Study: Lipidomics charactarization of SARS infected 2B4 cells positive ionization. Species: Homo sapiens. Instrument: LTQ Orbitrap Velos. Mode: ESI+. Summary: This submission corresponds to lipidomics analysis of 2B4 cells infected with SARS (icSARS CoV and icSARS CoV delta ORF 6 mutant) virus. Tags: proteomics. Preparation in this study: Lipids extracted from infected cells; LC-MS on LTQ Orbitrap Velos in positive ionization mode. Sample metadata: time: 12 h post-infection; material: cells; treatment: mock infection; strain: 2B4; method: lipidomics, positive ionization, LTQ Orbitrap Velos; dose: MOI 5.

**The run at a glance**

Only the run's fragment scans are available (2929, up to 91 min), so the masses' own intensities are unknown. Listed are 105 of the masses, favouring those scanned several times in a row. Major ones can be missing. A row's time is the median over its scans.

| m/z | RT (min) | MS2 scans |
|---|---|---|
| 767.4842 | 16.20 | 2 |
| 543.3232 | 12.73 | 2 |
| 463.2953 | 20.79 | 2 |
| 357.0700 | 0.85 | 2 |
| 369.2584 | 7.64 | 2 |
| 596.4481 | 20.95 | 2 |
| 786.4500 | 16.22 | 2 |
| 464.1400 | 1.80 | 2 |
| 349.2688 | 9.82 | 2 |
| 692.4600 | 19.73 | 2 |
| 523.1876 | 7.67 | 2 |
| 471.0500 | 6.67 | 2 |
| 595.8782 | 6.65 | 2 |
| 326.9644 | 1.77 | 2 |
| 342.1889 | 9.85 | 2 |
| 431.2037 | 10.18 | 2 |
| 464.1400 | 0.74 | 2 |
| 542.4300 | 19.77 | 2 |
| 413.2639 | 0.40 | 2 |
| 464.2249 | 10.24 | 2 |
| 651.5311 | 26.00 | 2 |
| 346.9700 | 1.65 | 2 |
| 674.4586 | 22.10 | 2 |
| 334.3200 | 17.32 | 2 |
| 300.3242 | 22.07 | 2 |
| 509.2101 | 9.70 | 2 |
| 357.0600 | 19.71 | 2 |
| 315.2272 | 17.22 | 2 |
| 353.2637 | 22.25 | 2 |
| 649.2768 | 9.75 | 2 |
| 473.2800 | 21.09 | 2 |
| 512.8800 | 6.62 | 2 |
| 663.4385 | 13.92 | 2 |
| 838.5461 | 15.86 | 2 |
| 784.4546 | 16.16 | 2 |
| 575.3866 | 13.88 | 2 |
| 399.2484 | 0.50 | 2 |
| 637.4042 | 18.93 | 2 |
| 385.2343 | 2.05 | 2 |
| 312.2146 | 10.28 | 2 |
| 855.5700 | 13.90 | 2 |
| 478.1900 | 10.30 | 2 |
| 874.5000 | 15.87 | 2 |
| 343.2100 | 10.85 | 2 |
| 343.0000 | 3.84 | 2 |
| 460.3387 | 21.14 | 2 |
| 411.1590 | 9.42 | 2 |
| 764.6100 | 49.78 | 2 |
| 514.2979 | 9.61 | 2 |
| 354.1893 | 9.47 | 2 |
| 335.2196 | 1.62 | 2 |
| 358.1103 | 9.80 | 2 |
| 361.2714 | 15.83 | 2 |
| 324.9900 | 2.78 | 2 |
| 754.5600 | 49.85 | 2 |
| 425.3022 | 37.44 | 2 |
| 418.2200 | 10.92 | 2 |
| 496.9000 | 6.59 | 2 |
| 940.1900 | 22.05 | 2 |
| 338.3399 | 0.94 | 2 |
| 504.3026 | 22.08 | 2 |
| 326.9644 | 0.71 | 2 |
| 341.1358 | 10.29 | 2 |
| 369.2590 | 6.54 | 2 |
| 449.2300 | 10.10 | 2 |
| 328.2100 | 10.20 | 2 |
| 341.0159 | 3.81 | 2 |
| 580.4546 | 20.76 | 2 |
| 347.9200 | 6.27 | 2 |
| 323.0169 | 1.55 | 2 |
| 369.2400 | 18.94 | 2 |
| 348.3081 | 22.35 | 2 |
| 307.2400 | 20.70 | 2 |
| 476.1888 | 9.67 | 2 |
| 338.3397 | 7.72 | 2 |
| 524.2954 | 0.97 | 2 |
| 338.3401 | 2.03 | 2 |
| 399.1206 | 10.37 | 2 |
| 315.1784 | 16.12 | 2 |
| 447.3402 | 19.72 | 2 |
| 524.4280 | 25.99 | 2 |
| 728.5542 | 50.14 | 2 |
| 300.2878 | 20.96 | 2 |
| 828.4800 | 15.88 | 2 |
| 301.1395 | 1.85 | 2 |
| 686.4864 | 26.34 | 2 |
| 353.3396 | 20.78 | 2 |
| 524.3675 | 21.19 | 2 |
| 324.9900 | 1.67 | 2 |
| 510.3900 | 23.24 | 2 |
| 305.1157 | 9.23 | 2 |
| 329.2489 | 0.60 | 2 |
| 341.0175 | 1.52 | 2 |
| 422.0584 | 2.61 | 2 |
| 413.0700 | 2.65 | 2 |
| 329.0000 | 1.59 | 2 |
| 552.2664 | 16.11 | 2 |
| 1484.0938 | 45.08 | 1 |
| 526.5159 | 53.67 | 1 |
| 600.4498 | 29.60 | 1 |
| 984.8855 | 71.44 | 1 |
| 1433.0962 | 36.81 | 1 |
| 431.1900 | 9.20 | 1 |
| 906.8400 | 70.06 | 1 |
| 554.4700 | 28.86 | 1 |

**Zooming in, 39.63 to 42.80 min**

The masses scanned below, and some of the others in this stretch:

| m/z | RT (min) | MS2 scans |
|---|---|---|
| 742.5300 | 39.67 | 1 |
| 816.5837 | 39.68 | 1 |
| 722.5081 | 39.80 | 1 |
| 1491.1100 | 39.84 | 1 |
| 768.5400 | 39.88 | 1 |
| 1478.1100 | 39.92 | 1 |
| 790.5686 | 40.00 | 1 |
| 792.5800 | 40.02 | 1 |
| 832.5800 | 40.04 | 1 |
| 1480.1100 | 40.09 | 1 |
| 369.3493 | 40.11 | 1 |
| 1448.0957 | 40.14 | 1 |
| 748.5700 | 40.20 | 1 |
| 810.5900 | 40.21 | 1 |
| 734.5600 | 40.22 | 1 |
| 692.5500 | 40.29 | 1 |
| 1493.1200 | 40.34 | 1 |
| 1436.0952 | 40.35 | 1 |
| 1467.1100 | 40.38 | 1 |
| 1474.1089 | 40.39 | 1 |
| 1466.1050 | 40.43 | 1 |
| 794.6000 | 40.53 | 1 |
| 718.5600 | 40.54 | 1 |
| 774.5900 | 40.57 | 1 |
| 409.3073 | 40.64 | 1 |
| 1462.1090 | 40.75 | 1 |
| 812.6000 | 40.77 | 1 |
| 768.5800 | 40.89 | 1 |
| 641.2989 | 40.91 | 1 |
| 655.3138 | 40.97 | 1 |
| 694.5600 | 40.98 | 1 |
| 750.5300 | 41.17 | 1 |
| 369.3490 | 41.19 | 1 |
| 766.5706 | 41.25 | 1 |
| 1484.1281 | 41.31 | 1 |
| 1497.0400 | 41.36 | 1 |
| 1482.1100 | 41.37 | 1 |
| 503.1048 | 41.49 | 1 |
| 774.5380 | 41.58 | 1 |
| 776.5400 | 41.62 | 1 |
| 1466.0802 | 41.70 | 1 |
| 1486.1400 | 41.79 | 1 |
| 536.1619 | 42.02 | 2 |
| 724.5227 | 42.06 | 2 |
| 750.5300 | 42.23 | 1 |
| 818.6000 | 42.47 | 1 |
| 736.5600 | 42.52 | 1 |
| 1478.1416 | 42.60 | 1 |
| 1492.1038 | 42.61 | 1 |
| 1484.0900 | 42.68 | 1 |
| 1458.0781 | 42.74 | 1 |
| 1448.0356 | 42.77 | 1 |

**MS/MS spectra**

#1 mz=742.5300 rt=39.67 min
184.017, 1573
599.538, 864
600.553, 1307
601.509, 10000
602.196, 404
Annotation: Tentative composition C39H78NNaO8P+. This scan alone may not settle the call.
Peaks:
- 599.538 = C38H72NaO3+

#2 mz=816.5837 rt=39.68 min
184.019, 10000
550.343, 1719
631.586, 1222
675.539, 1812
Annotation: Tentative composition C48H83NO7P+. Some main peaks are unassigned, so the spectrum may be mixed.

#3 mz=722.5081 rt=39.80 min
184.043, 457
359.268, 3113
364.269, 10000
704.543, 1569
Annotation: Tentative composition C41H73NO7P+. This scan alone may not settle the call.

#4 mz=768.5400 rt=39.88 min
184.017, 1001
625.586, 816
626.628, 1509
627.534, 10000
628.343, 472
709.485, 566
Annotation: Likely the lipid PE 38:5 (C43H76NO8P, [M+H]+). The selected precursor is its M+2 isotope peak.

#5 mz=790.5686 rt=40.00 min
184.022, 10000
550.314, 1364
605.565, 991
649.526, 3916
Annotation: Tentative composition C46H81NO7P+.

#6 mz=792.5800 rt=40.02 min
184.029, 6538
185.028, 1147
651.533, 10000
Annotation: Tentative composition C46H83NO7P+. This scan alone may not settle the call.

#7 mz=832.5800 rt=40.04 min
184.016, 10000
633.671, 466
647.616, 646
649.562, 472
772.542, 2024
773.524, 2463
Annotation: Tentative composition C46H84NNaO8P+.

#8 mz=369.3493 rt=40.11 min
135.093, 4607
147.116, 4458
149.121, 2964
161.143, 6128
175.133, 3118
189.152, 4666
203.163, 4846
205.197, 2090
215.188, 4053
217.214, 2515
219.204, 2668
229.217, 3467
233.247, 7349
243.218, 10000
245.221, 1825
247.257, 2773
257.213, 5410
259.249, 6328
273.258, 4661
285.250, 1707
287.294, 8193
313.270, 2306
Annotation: Tentative composition C27H45+. This scan alone may not settle the call. Some main peaks are unassigned, so the spectrum may be mixed.

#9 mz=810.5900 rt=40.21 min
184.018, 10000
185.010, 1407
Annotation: Tentative composition C46H85NO8P+. This scan alone may not settle the call. Some main peaks are unassigned, so the spectrum may be mixed.

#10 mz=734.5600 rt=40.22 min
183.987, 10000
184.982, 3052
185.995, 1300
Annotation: Formula candidates: C40H81NO8P+, score 0.11.

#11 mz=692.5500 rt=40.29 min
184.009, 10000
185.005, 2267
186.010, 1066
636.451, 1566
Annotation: Tentative composition C38H79NO7P+. This scan alone may not settle the call. Some main peaks are unassigned, so the spectrum may be mixed.

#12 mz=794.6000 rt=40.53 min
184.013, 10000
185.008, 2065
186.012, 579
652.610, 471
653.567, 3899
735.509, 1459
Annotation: Tentative composition C46H85NO7P+. This scan alone may not settle the call.

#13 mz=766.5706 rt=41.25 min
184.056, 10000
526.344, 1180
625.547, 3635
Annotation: Tentative composition C44H81NO7P+. Some main peaks are unassigned, so the spectrum may be mixed.

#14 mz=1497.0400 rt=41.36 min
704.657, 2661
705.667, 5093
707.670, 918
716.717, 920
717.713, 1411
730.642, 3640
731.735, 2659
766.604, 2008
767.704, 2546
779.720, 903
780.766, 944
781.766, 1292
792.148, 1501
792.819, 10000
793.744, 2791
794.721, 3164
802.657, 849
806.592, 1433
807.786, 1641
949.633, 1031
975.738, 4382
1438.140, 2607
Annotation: Tentative composition C83H152NO17P2+. This scan alone may not settle the call. Some main peaks are unassigned, so the spectrum may be mixed.

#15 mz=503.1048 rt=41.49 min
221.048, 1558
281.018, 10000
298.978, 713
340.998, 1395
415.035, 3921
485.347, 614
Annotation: Reads as siloxane background ion. This scan alone may not settle the call.

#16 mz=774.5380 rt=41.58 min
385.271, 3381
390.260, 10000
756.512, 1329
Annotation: Tentative composition C45H77NO7P+.

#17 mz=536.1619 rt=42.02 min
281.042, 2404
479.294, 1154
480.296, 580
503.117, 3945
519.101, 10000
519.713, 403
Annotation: Reads as siloxane background ion. This scan alone may not settle the call.

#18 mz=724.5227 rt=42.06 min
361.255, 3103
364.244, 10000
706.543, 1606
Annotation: Tentative composition C41H75NO7P+. This scan alone may not settle the call.

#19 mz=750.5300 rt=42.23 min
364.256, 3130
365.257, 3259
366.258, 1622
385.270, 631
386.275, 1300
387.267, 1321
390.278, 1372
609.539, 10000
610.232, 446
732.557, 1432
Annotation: Tentative composition C43H77NO7P+. This scan alone may not settle the call.
Peaks:
- 364.256 = C18H39NO4P+

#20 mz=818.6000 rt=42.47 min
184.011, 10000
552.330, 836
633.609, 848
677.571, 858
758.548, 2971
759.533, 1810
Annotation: Likely the lipid PC O-40:7 (C48H84NO7P, [M+H]+). This scan alone may not settle the call.
Peaks:
- 759.533 = C45H76O7P+ loss of C3H9N
- 758.548 = C45H77NO6P+ loss of C3H8O

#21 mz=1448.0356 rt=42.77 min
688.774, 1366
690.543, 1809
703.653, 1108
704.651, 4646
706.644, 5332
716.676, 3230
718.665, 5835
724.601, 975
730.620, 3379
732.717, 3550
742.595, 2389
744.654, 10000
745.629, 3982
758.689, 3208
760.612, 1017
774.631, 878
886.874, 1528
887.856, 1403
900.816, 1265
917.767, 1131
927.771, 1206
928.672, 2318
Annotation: Composition C82H149N2O14P2+; not identified further. Another ion of the same compound would help confirm this. Some main peaks are unassigned, so the spectrum may be mixed.

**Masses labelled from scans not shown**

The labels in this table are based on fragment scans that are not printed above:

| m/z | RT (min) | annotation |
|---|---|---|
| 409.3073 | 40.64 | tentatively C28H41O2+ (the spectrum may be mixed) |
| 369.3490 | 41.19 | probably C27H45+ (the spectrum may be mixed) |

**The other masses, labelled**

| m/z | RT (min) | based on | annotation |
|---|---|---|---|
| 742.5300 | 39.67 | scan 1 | tentatively C39H78NNaO8P+ |
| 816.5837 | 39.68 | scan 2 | tentatively C48H83NO7P+ (the spectrum may be mixed) |
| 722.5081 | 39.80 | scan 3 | tentatively C41H73NO7P+ |
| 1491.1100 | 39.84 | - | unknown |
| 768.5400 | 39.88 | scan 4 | perhaps an isotope peak of C43H77NO8P+ |
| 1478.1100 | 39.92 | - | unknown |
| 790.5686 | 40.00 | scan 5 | tentatively C46H81NO7P+ |
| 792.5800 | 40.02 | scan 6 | tentatively C46H83NO7P+ |
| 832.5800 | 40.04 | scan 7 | tentatively C46H84NNaO8P+ |
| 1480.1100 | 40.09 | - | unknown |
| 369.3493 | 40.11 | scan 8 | tentatively C27H45+ (the spectrum may be mixed) |
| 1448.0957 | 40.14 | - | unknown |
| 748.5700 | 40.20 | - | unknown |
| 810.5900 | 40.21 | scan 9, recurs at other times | tentatively C46H85NO8P+ (the spectrum may be mixed) (perhaps background, or a peak's tail) |
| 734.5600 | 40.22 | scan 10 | unknown |
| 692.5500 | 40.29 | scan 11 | tentatively C38H79NO7P+ (the spectrum may be mixed) |
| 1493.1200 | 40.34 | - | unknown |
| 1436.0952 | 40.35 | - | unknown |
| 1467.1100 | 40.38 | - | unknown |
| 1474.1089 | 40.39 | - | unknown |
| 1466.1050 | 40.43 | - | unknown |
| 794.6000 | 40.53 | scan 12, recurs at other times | tentatively C46H85NO7P+ (perhaps background, or a peak's tail) |
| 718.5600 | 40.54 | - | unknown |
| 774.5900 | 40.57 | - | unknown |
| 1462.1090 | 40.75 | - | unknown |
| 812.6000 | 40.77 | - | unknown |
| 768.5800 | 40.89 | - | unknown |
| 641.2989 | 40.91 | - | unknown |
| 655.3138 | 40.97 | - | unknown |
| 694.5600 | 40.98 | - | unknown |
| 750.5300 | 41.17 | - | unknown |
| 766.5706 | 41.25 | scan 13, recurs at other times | tentatively C44H81NO7P+ (the spectrum may be mixed) (perhaps background, or a peak's tail) |
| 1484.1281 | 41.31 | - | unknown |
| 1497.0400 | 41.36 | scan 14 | tentatively C83H152NO17P2+ (the spectrum may be mixed) |
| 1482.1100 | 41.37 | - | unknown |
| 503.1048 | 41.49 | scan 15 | probably a siloxane background ion |
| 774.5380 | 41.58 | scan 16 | tentatively C45H77NO7P+ |
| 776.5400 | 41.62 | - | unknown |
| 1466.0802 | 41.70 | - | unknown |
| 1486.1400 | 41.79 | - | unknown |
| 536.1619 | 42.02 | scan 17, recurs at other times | probably a siloxane background ion (perhaps background, or a peak's tail) |
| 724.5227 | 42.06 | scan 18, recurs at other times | tentatively C41H75NO7P+ (perhaps background, or a peak's tail) |
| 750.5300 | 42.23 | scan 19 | tentatively C43H77NO7P+ |
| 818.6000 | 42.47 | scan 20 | likely PC O-40:7, C48H84NO7P [M+H]+ |
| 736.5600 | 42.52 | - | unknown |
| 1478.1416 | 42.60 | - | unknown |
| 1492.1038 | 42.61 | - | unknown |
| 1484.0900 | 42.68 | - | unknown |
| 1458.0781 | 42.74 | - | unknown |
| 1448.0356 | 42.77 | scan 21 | probably C82H149N2O14P2+ (the spectrum may be mixed) |